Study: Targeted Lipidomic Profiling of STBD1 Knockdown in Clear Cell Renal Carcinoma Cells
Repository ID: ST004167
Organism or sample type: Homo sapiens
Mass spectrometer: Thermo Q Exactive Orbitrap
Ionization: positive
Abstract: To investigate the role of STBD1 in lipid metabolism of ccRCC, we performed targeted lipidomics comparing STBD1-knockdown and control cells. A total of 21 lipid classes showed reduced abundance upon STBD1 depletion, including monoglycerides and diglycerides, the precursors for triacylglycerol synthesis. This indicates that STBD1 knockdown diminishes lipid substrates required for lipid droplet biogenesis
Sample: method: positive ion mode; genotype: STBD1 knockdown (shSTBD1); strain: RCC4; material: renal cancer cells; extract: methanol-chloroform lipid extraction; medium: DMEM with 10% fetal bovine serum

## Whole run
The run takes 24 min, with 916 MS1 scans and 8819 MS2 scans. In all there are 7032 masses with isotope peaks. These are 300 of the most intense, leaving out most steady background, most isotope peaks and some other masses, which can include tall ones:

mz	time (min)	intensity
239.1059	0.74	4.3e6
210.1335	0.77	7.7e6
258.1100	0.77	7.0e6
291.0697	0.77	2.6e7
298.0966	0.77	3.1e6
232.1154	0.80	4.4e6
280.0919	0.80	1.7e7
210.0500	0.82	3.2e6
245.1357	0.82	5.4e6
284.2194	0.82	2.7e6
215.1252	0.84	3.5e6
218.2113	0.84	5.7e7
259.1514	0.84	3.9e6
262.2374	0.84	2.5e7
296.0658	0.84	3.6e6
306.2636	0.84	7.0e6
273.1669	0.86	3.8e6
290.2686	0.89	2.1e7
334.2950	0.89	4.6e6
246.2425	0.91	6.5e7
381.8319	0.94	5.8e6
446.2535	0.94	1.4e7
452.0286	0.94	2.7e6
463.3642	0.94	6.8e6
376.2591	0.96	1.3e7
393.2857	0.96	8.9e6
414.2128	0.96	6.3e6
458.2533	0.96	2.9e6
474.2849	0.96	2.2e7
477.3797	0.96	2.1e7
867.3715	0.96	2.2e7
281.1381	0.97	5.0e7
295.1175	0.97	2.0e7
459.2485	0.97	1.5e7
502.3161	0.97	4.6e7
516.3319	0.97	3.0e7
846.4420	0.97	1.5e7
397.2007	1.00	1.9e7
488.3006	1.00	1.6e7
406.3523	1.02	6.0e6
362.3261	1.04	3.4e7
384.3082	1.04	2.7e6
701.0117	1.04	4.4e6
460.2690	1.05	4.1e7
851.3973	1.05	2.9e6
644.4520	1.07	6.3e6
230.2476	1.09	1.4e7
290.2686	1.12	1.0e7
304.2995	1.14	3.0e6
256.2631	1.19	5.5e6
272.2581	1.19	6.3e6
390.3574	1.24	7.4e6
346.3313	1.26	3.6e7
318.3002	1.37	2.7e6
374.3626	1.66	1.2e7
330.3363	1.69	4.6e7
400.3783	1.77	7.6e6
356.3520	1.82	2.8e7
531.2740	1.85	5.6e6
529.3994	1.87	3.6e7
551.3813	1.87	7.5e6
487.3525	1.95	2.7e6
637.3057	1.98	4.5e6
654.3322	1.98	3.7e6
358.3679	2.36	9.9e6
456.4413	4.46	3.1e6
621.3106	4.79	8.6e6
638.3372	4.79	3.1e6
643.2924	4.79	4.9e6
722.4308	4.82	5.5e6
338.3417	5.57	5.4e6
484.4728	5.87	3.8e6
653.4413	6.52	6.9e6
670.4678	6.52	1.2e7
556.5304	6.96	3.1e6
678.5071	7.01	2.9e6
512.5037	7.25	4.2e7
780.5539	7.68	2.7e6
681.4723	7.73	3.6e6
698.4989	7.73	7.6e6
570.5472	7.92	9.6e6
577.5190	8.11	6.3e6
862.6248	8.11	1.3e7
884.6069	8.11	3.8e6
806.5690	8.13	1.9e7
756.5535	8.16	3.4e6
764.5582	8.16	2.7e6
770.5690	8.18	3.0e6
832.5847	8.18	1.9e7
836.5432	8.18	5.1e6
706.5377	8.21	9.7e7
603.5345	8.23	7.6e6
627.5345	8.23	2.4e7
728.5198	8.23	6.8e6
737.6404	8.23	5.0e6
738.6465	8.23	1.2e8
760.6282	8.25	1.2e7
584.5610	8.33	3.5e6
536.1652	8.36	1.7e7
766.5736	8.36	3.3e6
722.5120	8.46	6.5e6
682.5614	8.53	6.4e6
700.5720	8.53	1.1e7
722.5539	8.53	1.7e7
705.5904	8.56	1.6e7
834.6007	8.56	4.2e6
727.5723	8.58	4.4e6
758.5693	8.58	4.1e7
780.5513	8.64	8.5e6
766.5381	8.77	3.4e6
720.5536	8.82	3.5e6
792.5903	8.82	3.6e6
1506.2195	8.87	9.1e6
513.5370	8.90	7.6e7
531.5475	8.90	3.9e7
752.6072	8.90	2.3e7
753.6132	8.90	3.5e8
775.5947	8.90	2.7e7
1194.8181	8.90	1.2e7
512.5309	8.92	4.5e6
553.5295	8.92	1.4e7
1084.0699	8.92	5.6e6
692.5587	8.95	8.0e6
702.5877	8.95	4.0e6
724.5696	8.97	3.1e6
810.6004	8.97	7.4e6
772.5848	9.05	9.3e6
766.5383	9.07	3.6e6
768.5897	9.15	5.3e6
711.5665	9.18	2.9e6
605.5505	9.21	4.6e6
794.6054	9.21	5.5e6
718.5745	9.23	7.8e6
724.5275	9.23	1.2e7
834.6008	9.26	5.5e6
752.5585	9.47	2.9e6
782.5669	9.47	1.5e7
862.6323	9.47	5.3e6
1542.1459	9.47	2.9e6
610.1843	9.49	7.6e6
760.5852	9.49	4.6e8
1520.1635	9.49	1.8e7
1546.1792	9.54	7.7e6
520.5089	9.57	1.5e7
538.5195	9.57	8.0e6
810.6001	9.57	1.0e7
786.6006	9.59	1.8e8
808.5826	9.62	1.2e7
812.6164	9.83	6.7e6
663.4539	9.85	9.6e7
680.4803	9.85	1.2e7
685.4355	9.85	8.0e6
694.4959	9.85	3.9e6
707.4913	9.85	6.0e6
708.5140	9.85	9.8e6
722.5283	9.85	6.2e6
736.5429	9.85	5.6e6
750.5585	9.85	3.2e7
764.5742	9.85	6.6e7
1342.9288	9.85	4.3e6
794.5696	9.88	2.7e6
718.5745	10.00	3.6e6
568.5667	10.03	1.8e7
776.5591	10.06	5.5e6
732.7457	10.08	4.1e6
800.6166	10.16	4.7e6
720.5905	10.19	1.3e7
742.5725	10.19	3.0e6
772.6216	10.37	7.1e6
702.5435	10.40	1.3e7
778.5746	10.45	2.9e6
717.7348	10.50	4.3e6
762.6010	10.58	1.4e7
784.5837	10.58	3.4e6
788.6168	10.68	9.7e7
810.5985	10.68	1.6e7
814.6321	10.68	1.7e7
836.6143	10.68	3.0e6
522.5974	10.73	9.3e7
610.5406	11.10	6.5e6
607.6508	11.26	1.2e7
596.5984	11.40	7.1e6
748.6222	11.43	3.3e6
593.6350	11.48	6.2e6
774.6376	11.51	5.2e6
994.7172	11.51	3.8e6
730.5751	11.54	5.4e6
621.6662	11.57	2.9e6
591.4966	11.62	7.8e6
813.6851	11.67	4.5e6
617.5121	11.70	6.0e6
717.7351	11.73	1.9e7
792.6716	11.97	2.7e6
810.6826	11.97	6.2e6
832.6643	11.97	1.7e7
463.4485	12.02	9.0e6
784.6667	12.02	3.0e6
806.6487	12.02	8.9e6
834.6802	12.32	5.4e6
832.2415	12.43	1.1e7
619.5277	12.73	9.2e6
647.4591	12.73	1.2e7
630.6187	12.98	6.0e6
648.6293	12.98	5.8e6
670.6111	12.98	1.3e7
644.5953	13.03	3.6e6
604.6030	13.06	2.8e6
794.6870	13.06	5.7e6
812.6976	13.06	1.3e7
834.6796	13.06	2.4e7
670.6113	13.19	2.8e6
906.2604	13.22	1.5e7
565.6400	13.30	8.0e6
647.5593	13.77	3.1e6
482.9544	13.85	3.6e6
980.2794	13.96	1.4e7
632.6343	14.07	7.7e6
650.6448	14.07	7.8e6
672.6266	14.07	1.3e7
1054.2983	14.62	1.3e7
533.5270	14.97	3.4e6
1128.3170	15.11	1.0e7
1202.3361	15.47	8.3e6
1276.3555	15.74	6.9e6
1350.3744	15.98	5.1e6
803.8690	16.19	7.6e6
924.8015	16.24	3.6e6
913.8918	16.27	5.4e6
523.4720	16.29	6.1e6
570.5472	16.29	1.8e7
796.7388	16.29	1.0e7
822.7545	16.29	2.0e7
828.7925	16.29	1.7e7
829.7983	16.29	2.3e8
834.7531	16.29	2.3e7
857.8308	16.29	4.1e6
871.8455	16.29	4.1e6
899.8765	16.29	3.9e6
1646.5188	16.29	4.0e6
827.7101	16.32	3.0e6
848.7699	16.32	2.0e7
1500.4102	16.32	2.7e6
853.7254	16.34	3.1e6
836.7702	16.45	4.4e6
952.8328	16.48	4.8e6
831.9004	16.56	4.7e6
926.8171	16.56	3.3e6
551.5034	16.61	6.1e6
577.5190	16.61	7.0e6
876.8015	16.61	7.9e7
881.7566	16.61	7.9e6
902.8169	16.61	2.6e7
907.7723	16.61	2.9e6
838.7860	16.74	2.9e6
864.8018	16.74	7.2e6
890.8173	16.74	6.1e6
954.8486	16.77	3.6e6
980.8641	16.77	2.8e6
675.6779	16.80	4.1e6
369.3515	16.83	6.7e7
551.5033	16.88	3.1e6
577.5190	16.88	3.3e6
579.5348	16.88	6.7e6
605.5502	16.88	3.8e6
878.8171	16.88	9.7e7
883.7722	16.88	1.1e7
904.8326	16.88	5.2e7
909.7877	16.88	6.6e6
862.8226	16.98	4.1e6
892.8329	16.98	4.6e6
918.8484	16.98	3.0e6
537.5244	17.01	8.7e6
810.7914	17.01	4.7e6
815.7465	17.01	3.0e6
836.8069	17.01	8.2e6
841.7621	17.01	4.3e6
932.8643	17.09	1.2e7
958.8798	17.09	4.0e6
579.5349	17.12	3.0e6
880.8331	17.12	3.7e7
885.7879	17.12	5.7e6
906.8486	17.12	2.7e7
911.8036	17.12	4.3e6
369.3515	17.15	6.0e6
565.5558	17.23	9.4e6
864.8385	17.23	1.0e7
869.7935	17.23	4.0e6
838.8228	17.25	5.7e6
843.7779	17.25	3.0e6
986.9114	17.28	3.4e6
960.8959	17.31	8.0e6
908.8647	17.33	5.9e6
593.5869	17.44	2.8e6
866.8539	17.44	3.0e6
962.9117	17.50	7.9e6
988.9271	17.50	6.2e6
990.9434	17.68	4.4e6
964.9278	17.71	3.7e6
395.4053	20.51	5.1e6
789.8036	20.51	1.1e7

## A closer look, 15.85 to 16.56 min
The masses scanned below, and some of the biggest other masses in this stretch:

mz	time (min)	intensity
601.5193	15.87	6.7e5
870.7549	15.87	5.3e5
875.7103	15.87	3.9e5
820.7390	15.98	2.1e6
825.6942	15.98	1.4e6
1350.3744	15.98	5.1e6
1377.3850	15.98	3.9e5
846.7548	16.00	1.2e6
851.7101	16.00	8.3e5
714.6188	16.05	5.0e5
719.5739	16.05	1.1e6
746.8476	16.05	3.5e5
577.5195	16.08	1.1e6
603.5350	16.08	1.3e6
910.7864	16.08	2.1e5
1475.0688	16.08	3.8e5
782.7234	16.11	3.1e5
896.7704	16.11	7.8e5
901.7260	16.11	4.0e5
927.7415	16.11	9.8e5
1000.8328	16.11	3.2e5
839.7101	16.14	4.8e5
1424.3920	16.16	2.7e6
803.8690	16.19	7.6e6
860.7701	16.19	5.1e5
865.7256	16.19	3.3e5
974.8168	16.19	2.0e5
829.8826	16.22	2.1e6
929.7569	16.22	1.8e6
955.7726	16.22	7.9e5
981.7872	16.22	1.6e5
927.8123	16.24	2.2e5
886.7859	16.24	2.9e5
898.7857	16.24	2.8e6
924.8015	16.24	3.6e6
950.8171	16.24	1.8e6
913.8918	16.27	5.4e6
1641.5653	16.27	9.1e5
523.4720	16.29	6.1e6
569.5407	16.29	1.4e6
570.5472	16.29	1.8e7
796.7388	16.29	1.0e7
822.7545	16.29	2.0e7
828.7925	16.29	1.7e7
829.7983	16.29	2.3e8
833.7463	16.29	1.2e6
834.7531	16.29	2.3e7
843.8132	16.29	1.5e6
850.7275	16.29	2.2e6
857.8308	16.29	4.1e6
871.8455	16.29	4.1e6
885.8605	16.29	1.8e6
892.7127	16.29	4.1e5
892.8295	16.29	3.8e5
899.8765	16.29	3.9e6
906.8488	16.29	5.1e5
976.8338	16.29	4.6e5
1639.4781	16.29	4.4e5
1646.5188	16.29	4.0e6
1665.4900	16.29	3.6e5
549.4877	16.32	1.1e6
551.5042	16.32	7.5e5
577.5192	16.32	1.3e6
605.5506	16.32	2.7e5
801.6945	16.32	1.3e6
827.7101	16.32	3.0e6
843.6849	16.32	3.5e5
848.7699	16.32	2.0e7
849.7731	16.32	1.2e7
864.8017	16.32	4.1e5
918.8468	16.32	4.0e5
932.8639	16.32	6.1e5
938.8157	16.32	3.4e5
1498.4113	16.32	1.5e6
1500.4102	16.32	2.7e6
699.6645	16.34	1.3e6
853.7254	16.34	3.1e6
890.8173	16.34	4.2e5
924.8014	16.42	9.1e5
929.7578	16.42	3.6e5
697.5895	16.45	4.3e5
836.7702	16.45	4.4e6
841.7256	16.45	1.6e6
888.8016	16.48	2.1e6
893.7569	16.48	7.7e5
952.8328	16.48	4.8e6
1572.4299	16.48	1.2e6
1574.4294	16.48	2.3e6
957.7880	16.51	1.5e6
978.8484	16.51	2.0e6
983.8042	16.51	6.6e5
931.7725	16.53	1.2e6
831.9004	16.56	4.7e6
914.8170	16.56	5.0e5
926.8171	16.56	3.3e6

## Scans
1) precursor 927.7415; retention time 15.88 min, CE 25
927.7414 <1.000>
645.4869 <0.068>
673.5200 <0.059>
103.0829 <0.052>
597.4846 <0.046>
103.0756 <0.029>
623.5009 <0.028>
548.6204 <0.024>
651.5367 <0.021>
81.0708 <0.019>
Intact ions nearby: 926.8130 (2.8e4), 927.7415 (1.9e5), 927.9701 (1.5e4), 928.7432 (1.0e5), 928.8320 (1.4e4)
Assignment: Likely formula C59H100O6 ([M+Na]+, ion C59H100NaO6+). Class: Glycerolipids.
Annotated peaks: 927.7414 = precursor | 645.4869 = C41H66NaO4+ | 103.0756 = C5H11O2+ | 81.0708 = C6H9+

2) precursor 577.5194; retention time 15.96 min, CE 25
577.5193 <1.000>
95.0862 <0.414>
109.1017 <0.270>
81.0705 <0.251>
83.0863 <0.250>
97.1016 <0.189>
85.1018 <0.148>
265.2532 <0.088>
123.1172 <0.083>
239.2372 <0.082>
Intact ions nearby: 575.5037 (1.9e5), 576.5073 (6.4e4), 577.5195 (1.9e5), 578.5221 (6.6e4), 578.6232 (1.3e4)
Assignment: Composition C37H69O4+; not identified further. Class: Glycerolipids.
Annotated peaks: 577.5193 = precursor | 265.2532 = C18H33O+ | 239.2372 = C16H31O+ | 123.1172 = C9H15+ | 109.1017 = C8H13+ | 97.1016 = C7H13+ | 95.0862 = C7H11+ | 85.1018 = C6H13+ | 83.0863 = C6H11+ | 81.0705 = C6H9+

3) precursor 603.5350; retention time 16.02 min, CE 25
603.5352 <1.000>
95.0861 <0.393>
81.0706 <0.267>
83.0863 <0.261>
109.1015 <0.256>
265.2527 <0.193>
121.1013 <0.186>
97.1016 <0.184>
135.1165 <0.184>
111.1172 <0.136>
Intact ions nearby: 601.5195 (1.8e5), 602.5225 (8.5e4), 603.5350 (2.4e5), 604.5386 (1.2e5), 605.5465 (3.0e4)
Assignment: Composition C39H71O4+; not identified further. Class: Glycerolipids.
Annotated peaks: 603.5352 = precursor | 135.1165 = C10H15+ | 121.1013 = C9H13+ | 111.1172 = C8H15+ | 109.1015 = C8H13+ | 97.1016 = C7H13+ | 95.0861 = C7H11+ | 83.0863 = C6H11+ | 81.0706 = C6H9+

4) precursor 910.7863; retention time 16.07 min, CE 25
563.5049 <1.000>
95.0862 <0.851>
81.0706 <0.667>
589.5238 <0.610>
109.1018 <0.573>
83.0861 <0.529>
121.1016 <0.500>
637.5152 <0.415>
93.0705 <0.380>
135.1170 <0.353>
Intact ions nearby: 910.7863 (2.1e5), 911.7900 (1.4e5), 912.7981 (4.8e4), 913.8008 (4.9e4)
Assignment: Likely formula C58H100O6 ([M+NH4]+, ion C58H104NO6+). Class: Glycerolipids.
Annotated peaks: 589.5238 = C38H69O4+ | 563.5049 = C36H67O4+ | 135.1170 = C10H15+ | 121.1016 = C9H13+ | 109.1018 = C8H13+ | 95.0862 = C7H11+ | 93.0705 = C7H9+ | 83.0861 = C6H11+ | 81.0706 = C6H9+

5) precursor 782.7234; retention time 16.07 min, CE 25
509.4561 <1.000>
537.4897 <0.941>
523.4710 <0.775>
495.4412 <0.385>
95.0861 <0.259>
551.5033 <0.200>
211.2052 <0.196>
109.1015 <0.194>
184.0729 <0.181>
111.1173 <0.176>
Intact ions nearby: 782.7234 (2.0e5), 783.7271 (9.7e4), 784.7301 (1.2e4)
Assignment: Composition C48H96NO6+; not identified further. This scan alone may not settle the call.

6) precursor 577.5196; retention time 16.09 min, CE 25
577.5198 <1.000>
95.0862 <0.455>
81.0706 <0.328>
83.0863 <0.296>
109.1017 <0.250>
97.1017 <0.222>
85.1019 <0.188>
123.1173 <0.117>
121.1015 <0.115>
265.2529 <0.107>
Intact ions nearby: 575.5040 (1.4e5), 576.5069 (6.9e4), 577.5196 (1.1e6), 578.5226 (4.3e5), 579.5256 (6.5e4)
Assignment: Composition C37H69O4+; not identified further. Class: Glycerolipids.
Annotated peaks: 577.5198 = precursor | 265.2529 = C18H33O+ | 123.1173 = C9H15+ | 121.1015 = C9H13+ | 109.1017 = C8H13+ | 97.1017 = C7H13+ | 95.0862 = C7H11+ | 85.1019 = C6H13+ | 83.0863 = C6H11+ | 81.0706 = C6H9+

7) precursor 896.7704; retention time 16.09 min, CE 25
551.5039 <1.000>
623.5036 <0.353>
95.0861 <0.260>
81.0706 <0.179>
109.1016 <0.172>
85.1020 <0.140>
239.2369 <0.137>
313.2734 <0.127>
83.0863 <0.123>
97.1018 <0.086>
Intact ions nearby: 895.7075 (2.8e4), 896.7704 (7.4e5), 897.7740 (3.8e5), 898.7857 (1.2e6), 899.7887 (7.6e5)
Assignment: [M+NH4]+ of TG 54:6, C57H98O6 (rule-based lipid annotation).
Annotated peaks: 109.1016 = C8H13+ | 97.1018 = C7H13+ | 95.0861 = C7H11+ | 85.1020 = C6H13+ | 83.0863 = C6H11+ | 81.0706 = C6H9+

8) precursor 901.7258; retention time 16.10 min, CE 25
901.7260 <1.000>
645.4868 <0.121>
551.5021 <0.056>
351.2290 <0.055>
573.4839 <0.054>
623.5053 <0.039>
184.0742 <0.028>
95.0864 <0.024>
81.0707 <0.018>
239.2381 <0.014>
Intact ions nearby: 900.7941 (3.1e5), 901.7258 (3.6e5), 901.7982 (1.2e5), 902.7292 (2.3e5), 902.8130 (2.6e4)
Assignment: Comes out with scan 7, and together they fit one molecule, C57H98O6, as [M+NH4]+ there and [M+Na]+ here. The ion is then C57H98NaO6+.
Annotated peaks: 901.7260 = precursor | 645.4868 = C41H66NaO4+ | 551.5021 = C33H68NaO4+ | 239.2381 = C16H31O+ | 95.0864 = C7H11+ | 81.0707 = C6H9+

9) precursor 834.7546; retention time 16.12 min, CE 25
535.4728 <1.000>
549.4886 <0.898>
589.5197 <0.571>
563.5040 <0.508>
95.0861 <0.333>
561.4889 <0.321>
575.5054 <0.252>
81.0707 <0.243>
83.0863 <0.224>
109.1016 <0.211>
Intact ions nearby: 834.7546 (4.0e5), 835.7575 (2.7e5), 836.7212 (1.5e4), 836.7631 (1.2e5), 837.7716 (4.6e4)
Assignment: triacylglycerol; TG 49:2; C52H96O6; [M+NH4]+.
Annotated peaks: 575.5054 = C37H67O4+ | 561.4889 = C36H65O4+ | 549.4886 = C35H65O4+ | 535.4728 = C34H63O4+ | 109.1016 = C8H13+ | 95.0861 = C7H11+ | 83.0863 = C6H11+ | 81.0707 = C6H9+

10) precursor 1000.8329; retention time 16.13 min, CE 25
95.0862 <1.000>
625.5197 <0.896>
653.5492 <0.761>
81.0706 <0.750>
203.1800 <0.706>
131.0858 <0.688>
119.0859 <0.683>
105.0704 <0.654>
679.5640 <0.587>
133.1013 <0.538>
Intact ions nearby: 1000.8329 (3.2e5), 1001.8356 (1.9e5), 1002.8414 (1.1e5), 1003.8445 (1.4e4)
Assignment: Tentative composition C65H110NO6+.
Annotated peaks: 203.1800 = C15H23+ | 133.1013 = C10H13+ | 131.0858 = C10H11+ | 119.0859 = C9H11+ | 105.0704 = C8H9+ | 95.0862 = C7H11+ | 81.0706 = C6H9+

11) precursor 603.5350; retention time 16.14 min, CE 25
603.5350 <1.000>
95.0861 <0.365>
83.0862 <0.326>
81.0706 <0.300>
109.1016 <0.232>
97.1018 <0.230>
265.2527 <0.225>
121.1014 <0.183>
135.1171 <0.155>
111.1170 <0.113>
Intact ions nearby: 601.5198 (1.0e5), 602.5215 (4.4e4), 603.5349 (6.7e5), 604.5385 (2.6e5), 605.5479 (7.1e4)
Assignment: Composition C39H71O4+; not identified further. Class: Glycerolipids.
Annotated peaks: 603.5350 = precursor | 135.1171 = C10H15+ | 121.1014 = C9H13+ | 111.1170 = C8H15+ | 109.1016 = C8H13+ | 97.1018 = C7H13+ | 95.0861 = C7H11+ | 83.0862 = C6H11+ | 81.0706 = C6H9+

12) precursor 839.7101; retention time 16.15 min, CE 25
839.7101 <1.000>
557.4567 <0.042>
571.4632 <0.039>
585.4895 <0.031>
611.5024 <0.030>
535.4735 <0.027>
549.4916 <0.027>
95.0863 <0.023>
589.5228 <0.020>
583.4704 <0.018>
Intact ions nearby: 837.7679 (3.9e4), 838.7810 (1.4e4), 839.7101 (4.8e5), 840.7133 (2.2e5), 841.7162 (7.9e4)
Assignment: Likely formula C52H96O6 ([M+Na]+, ion C52H96NaO6+). Class: Glycerolipids.
Annotated peaks: 839.7101 = precursor | 611.5024 = C38H68NaO4+ | 589.5228 = C38H69O4+ | 557.4567 = C34H62NaO4+ | 549.4916 = C35H65O4+ | 95.0863 = C7H11+

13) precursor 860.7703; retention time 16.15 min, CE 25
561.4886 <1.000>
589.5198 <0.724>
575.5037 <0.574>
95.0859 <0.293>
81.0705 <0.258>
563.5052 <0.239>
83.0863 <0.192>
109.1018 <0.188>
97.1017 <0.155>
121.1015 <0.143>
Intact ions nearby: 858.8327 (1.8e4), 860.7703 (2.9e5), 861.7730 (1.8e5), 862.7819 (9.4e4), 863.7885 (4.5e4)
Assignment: [M+NH4]+ of TG 51:3, C54H98O6 (rule-based lipid annotation).
Annotated peaks: 589.5198 = C38H69O4+ | 563.5052 = C36H67O4+ | 561.4886 = C36H65O4+ | 121.1015 = C9H13+ | 109.1018 = C8H13+ | 97.1017 = C7H13+ | 95.0859 = C7H11+ | 83.0863 = C6H11+ | 81.0705 = C6H9+

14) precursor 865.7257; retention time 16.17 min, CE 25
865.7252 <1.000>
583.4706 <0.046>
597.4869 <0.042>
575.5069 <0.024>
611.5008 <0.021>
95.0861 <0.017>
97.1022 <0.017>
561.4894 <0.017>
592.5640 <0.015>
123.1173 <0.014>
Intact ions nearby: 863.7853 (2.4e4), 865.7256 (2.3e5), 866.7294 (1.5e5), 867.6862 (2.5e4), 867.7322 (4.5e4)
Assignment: Comes out with scan 13, and together they fit one molecule, C54H98O6, as [M+NH4]+ there and [M+Na]+ here. So this ion is probably C54H98NaO6+.
Annotated peaks: 865.7252 = precursor | 597.4869 = C37H66NaO4+ | 583.4706 = C36H64NaO4+ | 575.5069 = C37H67O4+ | 123.1173 = C9H15+ | 97.1022 = C7H13+ | 95.0861 = C7H11+

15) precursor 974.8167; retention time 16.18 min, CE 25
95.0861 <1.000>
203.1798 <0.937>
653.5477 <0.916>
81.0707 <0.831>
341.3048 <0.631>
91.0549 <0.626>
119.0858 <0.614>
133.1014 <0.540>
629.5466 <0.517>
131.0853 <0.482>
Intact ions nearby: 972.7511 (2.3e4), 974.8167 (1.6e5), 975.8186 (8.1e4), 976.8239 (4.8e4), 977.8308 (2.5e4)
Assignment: Tentative composition C63H108NO6+.
Annotated peaks: 203.1798 = C15H23+ | 133.1014 = C10H13+ | 131.0853 = C10H11+ | 119.0858 = C9H11+ | 95.0861 = C7H11+ | 91.0549 = C7H7+ | 81.0707 = C6H9+

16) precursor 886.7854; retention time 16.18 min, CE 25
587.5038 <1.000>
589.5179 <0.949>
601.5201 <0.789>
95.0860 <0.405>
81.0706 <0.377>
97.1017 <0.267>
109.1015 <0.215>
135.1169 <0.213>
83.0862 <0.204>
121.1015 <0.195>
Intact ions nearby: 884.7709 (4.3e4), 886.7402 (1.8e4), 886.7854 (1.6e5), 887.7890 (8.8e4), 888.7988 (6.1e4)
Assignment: Composition C56H104NO6+; not identified further. Class: Glycerolipids.
Annotated peaks: 601.5201 = C39H69O4+ | 135.1169 = C10H15+ | 121.1015 = C9H13+ | 109.1015 = C8H13+ | 97.1017 = C7H13+ | 95.0860 = C7H11+ | 83.0862 = C6H11+ | 81.0706 = C6H9+

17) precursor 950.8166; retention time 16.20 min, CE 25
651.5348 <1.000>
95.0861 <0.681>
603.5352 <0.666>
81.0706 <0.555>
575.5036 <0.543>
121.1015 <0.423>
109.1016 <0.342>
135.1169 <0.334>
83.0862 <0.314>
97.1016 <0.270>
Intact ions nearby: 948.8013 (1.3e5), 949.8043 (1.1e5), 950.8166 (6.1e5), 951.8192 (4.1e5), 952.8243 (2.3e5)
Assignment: [M+NH4]+ of TG 58:7, C61H104O6 (rule-based lipid annotation).
Annotated peaks: 135.1169 = C10H15+ | 121.1015 = C9H13+ | 109.1016 = C8H13+ | 97.1016 = C7H13+ | 95.0861 = C7H11+ | 83.0862 = C6H11+ | 81.0706 = C6H9+

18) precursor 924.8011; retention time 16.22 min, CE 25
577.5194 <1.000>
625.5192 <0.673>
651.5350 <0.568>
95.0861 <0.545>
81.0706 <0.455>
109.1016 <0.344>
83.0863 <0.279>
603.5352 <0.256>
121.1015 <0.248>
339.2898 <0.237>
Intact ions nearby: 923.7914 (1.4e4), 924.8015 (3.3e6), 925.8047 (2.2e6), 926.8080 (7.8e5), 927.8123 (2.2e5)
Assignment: triacylglycerol; TG 56:6; C59H102O6; [M+NH4]+. Only the total of carbons and double bonds is known.
Annotated peaks: 121.1015 = C9H13+ | 109.1016 = C8H13+ | 95.0861 = C7H11+ | 83.0863 = C6H11+ | 81.0706 = C6H9+

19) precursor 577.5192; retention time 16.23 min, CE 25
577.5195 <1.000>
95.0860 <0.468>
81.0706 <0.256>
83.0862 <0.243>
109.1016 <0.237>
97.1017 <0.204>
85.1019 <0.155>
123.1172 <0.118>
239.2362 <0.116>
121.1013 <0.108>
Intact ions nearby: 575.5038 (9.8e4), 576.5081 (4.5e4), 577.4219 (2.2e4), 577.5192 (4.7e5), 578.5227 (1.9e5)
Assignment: Composition C37H69O4+; not identified further. Class: Glycerolipids.
Annotated peaks: 577.5195 = precursor | 123.1172 = C9H15+ | 121.1013 = C9H13+ | 109.1016 = C8H13+ | 97.1017 = C7H13+ | 95.0860 = C7H11+ | 85.1019 = C6H13+ | 83.0862 = C6H11+ | 81.0706 = C6H9+

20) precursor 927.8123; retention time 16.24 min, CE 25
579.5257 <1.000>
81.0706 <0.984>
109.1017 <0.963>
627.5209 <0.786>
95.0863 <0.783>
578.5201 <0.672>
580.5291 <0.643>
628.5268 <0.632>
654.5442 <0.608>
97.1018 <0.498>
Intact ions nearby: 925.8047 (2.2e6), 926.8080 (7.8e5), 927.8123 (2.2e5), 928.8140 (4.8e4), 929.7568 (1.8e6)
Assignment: Composition C58H107N2O6+; not identified further. This ion alone may not settle the call.
Annotated peaks: 578.5201 = C39H66N2O+• | 109.1017 = C8H13+ | 97.1018 = C7H13+ | 95.0863 = C7H11+ | 81.0706 = C6H9+

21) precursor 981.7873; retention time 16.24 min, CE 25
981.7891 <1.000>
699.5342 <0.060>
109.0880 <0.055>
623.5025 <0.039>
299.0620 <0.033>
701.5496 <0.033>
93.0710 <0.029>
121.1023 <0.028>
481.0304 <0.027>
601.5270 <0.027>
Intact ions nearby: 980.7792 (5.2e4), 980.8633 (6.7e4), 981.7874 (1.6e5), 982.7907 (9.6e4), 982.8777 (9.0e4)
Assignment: Composition C63H106NaO6+; not identified further. This ion alone may not settle the call.

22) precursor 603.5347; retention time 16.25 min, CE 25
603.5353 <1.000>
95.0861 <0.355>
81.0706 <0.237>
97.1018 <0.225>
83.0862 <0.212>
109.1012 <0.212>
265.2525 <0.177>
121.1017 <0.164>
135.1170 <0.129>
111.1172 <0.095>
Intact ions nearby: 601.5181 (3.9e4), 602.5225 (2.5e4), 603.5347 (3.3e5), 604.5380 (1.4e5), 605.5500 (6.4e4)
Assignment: Composition C39H71O4+; not identified further. Class: Glycerolipids.
Annotated peaks: 603.5353 = precursor | 135.1170 = C10H15+ | 121.1017 = C9H13+ | 111.1172 = C8H15+ | 109.1012 = C8H13+ | 97.1018 = C7H13+ | 95.0861 = C7H11+ | 83.0862 = C6H11+ | 81.0706 = C6H9+

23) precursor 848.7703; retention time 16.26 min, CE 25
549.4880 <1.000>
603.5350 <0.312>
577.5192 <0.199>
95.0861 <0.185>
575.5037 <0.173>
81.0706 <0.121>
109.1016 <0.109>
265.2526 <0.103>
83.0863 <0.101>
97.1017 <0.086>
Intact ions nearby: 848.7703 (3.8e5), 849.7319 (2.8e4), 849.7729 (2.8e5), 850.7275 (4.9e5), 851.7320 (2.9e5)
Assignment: [M+NH4]+ of TG 50:2, C53H98O6 (rule-based lipid annotation).
Annotated peaks: 109.1016 = C8H13+ | 97.1017 = C7H13+ | 95.0861 = C7H11+ | 83.0863 = C6H11+ | 81.0706 = C6H9+

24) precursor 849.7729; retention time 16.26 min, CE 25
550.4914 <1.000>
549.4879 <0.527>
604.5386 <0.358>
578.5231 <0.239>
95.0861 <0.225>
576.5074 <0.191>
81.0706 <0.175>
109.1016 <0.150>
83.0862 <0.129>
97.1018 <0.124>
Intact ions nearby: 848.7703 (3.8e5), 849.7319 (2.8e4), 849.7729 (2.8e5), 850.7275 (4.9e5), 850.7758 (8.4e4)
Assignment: Composition C53H102NO6+; not identified further. What was isolated is the M+1 isotope of that ion.

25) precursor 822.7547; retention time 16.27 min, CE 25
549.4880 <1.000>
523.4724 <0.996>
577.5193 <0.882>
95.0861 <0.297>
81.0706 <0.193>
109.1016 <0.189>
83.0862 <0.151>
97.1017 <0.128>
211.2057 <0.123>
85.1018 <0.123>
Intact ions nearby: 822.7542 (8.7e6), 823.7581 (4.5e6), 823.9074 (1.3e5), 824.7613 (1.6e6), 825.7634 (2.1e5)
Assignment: [M+NH4]+ of TG 48:1, C51H96O6 (rule-based lipid annotation). Sum composition; the individual chains are not resolved.
Annotated peaks: 211.2057 = C14H27O+ | 109.1016 = C8H13+ | 97.1017 = C7H13+ | 95.0861 = C7H11+ | 85.1018 = C6H13+ | 83.0862 = C6H11+ | 81.0706 = C6H9+

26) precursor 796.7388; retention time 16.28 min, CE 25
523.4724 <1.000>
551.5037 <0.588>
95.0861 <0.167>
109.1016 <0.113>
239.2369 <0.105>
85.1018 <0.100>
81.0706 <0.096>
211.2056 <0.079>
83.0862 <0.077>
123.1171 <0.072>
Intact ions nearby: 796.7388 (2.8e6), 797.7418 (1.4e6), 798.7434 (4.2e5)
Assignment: triacylglycerol; TG 46:0; C49H94O6; [M+NH4]+. Sum composition; the individual chains are not resolved.
Annotated peaks: 123.1171 = C9H15+ | 109.1016 = C8H13+ | 95.0861 = C7H11+ | 85.1018 = C6H13+ | 83.0862 = C6H11+ | 81.0706 = C6H9+

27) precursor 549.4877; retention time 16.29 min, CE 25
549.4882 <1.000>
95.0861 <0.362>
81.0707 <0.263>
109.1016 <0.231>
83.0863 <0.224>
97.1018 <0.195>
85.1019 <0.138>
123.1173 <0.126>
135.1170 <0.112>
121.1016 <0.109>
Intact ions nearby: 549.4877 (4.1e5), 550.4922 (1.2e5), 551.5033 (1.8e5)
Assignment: Comes out with scan 9, whose fragments include this mass, so it may be a piece formed before the scan. From this scan alone: Likely formula C35H66O5 ([M+H-H2O]+, ion C35H65O4+). Class: Glycerolipids.
Annotated peaks: 549.4882 = precursor | 135.1170 = C10H15+ | 123.1173 = C9H15+ | 121.1016 = C9H13+ | 109.1016 = C8H13+ | 97.1018 = C7H13+ | 95.0861 = C7H11+ | 85.1019 = C6H13+ | 83.0863 = C6H11+ | 81.0707 = C6H9+

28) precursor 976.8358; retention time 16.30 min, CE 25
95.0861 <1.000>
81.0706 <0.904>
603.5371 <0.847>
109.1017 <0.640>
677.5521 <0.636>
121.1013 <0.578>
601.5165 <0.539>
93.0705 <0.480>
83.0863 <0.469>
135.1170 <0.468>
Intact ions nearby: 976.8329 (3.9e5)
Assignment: triacylglycerol; TG 60:8; C63H106O6; [M+NH4]+.
Annotated peaks: 677.5521 = C45H73O4+ | 603.5371 = C39H71O4+ | 135.1170 = C10H15+ | 121.1013 = C9H13+ | 109.1017 = C8H13+ | 95.0861 = C7H11+ | 93.0705 = C7H9+ | 83.0863 = C6H11+ | 81.0706 = C6H9+

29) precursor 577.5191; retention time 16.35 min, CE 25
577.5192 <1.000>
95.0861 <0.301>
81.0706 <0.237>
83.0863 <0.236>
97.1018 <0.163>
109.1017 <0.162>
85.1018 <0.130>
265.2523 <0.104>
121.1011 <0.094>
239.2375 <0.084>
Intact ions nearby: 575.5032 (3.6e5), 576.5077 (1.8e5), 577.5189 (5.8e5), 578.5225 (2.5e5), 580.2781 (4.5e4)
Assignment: Composition C37H69O4+; not identified further. Class: Glycerolipids.
Annotated peaks: 577.5192 = precursor | 239.2375 = C16H31O+ | 121.1011 = C9H13+ | 109.1017 = C8H13+ | 97.1018 = C7H13+ | 95.0861 = C7H11+ | 85.1018 = C6H13+ | 83.0863 = C6H11+ | 81.0706 = C6H9+

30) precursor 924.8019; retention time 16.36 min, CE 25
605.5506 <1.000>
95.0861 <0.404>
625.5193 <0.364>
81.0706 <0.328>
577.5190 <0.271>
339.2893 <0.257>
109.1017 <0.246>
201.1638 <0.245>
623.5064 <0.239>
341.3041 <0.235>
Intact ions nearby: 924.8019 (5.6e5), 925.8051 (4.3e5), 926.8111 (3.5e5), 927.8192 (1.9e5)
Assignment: Level 3: TG 56:6 | C59H102O6 | [M+NH4]+.
Annotated peaks: 623.5064 = C41H67O4+ | 201.1638 = C15H21+ | 109.1017 = C8H13+ | 95.0861 = C7H11+ | 81.0706 = C6H9+

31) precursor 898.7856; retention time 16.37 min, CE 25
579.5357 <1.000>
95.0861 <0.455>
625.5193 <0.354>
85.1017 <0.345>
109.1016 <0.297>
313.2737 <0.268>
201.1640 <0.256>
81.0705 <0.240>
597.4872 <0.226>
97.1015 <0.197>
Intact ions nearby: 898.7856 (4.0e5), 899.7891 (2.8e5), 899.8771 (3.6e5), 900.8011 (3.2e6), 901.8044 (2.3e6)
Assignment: Composition C57H104NO6+; not identified further. Class: Glycerolipids.
Annotated peaks: 579.5357 = C37H71O4+ | 201.1640 = C15H21+ | 109.1016 = C8H13+ | 97.1015 = C7H13+ | 95.0861 = C7H11+ | 85.1017 = C6H13+ | 81.0705 = C6H9+

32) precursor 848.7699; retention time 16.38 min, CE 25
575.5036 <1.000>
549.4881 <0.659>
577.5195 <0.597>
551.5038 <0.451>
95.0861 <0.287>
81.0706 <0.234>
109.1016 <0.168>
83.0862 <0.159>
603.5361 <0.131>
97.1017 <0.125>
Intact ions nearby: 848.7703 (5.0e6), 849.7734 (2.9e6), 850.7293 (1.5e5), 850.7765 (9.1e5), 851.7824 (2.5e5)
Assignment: Level 3: TG 50:2 | C53H98O6 | [M+NH4]+.
Annotated peaks: 603.5361 = C39H71O4+ | 109.1016 = C8H13+ | 97.1017 = C7H13+ | 95.0861 = C7H11+ | 83.0862 = C6H11+ | 81.0706 = C6H9+

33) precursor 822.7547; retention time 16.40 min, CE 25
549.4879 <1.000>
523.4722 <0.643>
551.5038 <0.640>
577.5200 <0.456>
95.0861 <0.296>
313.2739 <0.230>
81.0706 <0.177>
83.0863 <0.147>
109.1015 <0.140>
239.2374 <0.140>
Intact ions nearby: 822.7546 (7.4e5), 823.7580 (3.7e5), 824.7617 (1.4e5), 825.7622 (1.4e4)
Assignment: Level 3: TG 48:1 | C51H96O6 | [M+NH4]+.
Annotated peaks: 577.5200 = C37H69O4+ | 239.2374 = C16H31O+ | 109.1015 = C8H13+ | 95.0861 = C7H11+ | 83.0863 = C6H11+ | 81.0706 = C6H9+

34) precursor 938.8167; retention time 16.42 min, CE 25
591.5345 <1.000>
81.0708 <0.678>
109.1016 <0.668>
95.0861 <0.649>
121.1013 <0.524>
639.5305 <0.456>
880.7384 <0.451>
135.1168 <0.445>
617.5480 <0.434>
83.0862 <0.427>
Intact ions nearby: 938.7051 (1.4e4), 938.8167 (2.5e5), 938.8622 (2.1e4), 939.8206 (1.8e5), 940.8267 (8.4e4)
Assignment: Composition C60H108NO6+; not identified further. Class: Glycerolipids.
Annotated peaks: 135.1168 = C10H15+ | 121.1013 = C9H13+ | 109.1016 = C8H13+ | 95.0861 = C7H11+ | 83.0862 = C6H11+ | 81.0708 = C6H9+

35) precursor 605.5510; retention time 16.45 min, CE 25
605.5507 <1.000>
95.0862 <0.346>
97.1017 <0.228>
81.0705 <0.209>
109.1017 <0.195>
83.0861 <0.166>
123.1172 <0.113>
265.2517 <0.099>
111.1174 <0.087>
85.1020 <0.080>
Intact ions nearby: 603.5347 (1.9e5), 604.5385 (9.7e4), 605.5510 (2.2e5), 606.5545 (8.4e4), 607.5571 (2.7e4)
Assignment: Composition C39H73O4+; not identified further. Class: Glycerolipids.
Annotated peaks: 605.5507 = precursor | 123.1172 = C9H15+ | 111.1174 = C8H15+ | 109.1017 = C8H13+ | 97.1017 = C7H13+ | 95.0862 = C7H11+ | 85.1020 = C6H13+ | 83.0861 = C6H11+ | 81.0705 = C6H9+

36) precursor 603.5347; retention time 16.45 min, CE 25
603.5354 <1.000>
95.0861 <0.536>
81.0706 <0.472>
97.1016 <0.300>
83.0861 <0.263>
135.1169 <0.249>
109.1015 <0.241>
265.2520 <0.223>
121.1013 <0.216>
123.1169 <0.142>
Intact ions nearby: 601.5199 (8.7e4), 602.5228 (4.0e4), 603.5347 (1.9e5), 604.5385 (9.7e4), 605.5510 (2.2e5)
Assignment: Composition C39H71O4+; not identified further. Class: Glycerolipids.
Annotated peaks: 603.5354 = precursor | 135.1169 = C10H15+ | 123.1169 = C9H15+ | 121.1013 = C9H13+ | 109.1015 = C8H13+ | 97.1016 = C7H13+ | 95.0861 = C7H11+ | 83.0861 = C6H11+ | 81.0706 = C6H9+

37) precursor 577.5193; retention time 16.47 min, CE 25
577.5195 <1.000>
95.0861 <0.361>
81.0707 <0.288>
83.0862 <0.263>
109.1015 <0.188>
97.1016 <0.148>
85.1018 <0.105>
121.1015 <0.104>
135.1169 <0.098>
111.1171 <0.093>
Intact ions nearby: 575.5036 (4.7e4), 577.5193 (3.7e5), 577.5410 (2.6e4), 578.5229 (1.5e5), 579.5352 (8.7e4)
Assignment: Composition C37H69O4+; not identified further. Class: Glycerolipids.
Annotated peaks: 577.5195 = precursor | 135.1169 = C10H15+ | 121.1015 = C9H13+ | 111.1171 = C8H15+ | 109.1015 = C8H13+ | 97.1016 = C7H13+ | 95.0861 = C7H11+ | 85.1018 = C6H13+ | 83.0862 = C6H11+ | 81.0707 = C6H9+

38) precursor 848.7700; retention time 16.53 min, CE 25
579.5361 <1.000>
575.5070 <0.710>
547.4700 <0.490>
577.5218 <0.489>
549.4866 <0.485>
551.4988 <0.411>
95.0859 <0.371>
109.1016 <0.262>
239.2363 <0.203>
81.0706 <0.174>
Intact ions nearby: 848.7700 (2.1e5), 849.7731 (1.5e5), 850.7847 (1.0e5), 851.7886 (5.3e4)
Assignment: Tentative composition C53H102NO6+.
Annotated peaks: 579.5361 = C37H71O4+ | 577.5218 = C37H69O4+ | 575.5070 = C37H67O4+ | 109.1016 = C8H13+ | 95.0859 = C7H11+ | 81.0706 = C6H9+

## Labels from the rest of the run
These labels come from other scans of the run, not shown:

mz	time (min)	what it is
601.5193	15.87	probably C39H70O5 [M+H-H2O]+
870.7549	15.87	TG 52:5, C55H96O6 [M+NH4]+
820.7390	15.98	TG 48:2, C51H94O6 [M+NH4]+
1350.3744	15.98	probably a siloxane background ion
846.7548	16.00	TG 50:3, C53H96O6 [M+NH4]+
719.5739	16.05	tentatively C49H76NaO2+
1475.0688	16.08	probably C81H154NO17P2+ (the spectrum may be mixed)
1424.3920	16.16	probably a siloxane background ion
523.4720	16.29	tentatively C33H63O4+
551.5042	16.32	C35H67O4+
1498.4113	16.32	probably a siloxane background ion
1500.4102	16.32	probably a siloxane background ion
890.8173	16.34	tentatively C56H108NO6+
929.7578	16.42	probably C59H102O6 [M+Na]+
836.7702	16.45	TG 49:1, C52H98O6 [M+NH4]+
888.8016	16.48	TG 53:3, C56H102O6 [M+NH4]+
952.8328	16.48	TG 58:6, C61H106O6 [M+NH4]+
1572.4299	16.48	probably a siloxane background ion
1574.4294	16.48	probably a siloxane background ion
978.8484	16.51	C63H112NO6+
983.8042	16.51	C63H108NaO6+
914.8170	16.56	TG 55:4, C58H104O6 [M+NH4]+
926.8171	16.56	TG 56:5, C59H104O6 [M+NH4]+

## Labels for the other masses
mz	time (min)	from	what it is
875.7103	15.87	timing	probably [M+Na]+ of the molecule that gives 870.7549 (TG 52:5)
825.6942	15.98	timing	probably [M+Na]+ of the molecule that gives 820.7390 (TG 48:2)
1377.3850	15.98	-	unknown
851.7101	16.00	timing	probably [M+Na]+ of the molecule that gives 846.7548 (TG 50:3)
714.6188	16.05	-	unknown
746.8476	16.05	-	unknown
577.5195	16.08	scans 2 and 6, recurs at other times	C37H69O4+ (perhaps background, or a peak's tail)
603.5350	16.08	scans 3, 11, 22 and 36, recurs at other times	C39H71O4+ (perhaps background, or a peak's tail)
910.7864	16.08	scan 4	probably C58H100O6 [M+NH4]+
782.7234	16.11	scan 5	probably C48H96NO6+
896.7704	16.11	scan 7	TG 54:6, C57H98O6 [M+NH4]+
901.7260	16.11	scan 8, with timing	probably [M+Na]+ of the molecule that gives 896.7704 (TG 54:6)
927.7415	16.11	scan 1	probably C59H100O6 [M+Na]+
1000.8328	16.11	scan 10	tentatively C65H110NO6+
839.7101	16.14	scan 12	probably C52H96O6 [M+Na]+
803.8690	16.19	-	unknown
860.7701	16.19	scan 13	TG 51:3, C54H98O6 [M+NH4]+
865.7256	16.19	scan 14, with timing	probably [M+Na]+ of the molecule that gives 860.7701 (TG 51:3)
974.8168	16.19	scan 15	tentatively C63H108NO6+
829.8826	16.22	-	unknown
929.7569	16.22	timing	probably [M+Na]+ of the molecule that gives 924.8015 (TG 56:6)
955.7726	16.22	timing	probably [M+Na]+ of the molecule that gives 950.8171 (TG 58:7)
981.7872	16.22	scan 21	probably C63H106NaO6+
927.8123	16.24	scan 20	probably C58H107N2O6+
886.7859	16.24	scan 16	C56H104NO6+
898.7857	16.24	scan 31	C57H104NO6+
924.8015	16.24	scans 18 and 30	TG 56:6, C59H102O6 [M+NH4]+
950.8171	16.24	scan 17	TG 58:7, C61H104O6 [M+NH4]+
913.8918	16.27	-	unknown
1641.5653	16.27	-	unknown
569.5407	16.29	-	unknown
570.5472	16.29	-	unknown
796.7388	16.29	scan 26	TG 46:0, C49H94O6 [M+NH4]+
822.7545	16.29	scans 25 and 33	TG 48:1, C51H96O6 [M+NH4]+
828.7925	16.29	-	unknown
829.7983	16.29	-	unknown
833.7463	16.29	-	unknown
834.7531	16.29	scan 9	TG 49:2, C52H96O6 [M+NH4]+
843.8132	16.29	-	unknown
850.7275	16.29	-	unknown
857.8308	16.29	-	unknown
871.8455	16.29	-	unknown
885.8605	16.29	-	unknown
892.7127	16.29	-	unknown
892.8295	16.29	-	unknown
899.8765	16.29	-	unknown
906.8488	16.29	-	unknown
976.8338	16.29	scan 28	TG 60:8, C63H106O6 [M+NH4]+
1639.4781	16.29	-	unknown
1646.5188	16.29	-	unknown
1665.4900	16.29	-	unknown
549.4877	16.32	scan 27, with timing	C35H65O4+, probably an in-source fragment of the molecule that gives 834.7531 (TG 49:2)
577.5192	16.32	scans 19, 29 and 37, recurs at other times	C37H69O4+ (perhaps background, or a peak's tail)
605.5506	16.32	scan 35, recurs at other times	C39H73O4+ (perhaps background, or a peak's tail)
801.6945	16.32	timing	probably [M+Na]+ of the molecule that gives 796.7388 (TG 46:0)
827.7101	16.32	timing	probably [M+Na]+ of the molecule that gives 822.7545 (TG 48:1)
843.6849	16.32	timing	probably [M+K]+ of the molecule that gives 822.7545 (TG 48:1)
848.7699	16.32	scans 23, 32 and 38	TG 50:2, C53H98O6 [M+NH4]+
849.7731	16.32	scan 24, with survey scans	probably an isotope peak of 848.7699
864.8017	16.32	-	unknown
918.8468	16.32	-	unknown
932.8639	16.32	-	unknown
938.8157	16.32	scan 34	C60H108NO6+
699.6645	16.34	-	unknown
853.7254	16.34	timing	probably [M+Na]+ of the molecule that gives 848.7699 (TG 50:2)
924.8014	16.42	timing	probably [M+NH4]+ of the molecule that gives 929.7578 (C59H102O6)
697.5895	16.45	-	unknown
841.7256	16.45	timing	probably [M+Na]+ of the molecule that gives 836.7702 (TG 49:1)
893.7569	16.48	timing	probably [M+Na]+ of the molecule that gives 888.8016 (TG 53:3)
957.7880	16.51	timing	probably [M+Na]+ of the molecule that gives 952.8328 (TG 58:6)
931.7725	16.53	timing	probably [M+Na]+ of the molecule that gives 926.8171 (TG 56:5)
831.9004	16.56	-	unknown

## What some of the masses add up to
- At 15.87 min, 2 masses probably come from one molecule, TG 52:5 (C55H96O6): 870.7549 [M+NH4]+ and 875.7103 [M+Na]+.
- At 15.98 min, 2 masses probably come from one molecule, TG 48:2 (C51H94O6): 820.7390 [M+NH4]+ and 825.6942 [M+Na]+.
- At 16.00 min, 2 masses probably come from one molecule, TG 50:3 (C53H96O6): 846.7548 [M+NH4]+ and 851.7101 [M+Na]+.
- At 16.11 min, 2 masses probably come from one molecule, TG 54:6 (C57H98O6): 896.7704 [M+NH4]+ and 901.7260 [M+Na]+.
- At 16.19 min, 2 masses probably come from one molecule, TG 51:3 (C54H98O6): 860.7701 [M+NH4]+ and 865.7256 [M+Na]+.
- At 16.24 min, 2 masses probably come from one molecule, TG 56:6 (C59H102O6): 924.8015 [M+NH4]+ and 929.7569 [M+Na]+.
- At 16.24 min, 2 masses probably come from one molecule, TG 58:7 (C61H104O6): 950.8171 [M+NH4]+ and 955.7726 [M+Na]+.
- At 16.29 min, 2 masses probably come from one molecule, TG 49:2 (C52H96O6): 834.7531 [M+NH4]+ and 549.4877 fragment.
- At 16.29 min, 3 masses probably come from one molecule, TG 48:1 (C51H96O6): 822.7545 [M+NH4]+, 827.7101 [M+Na]+ and 843.6849 [M+K]+.
- At 16.29 min, 2 masses probably come from one molecule, TG 46:0 (C49H94O6): 796.7388 [M+NH4]+ and 801.6945 [M+Na]+.
- At 16.32 min, 2 masses probably come from one molecule, TG 50:2 (C53H98O6): 848.7699 [M+NH4]+ and 853.7254 [M+Na]+.
- At 16.42 min, 2 masses probably come from one molecule, C59H102O6: 929.7578 [M+Na]+ and 924.8014 [M+NH4]+.
- At 16.45 min, 2 masses probably come from one molecule, TG 49:1 (C52H98O6): 836.7702 [M+NH4]+ and 841.7256 [M+Na]+.
- At 16.48 min, 2 masses probably come from one molecule, TG 58:6 (C61H106O6): 952.8328 [M+NH4]+ and 957.7880 [M+Na]+.
- At 16.48 min, 2 masses probably come from one molecule, TG 53:3 (C56H102O6): 888.8016 [M+NH4]+ and 893.7569 [M+Na]+.
- At 16.56 min, 2 masses probably come from one molecule, TG 56:5 (C59H104O6): 926.8171 [M+NH4]+ and 931.7725 [M+Na]+.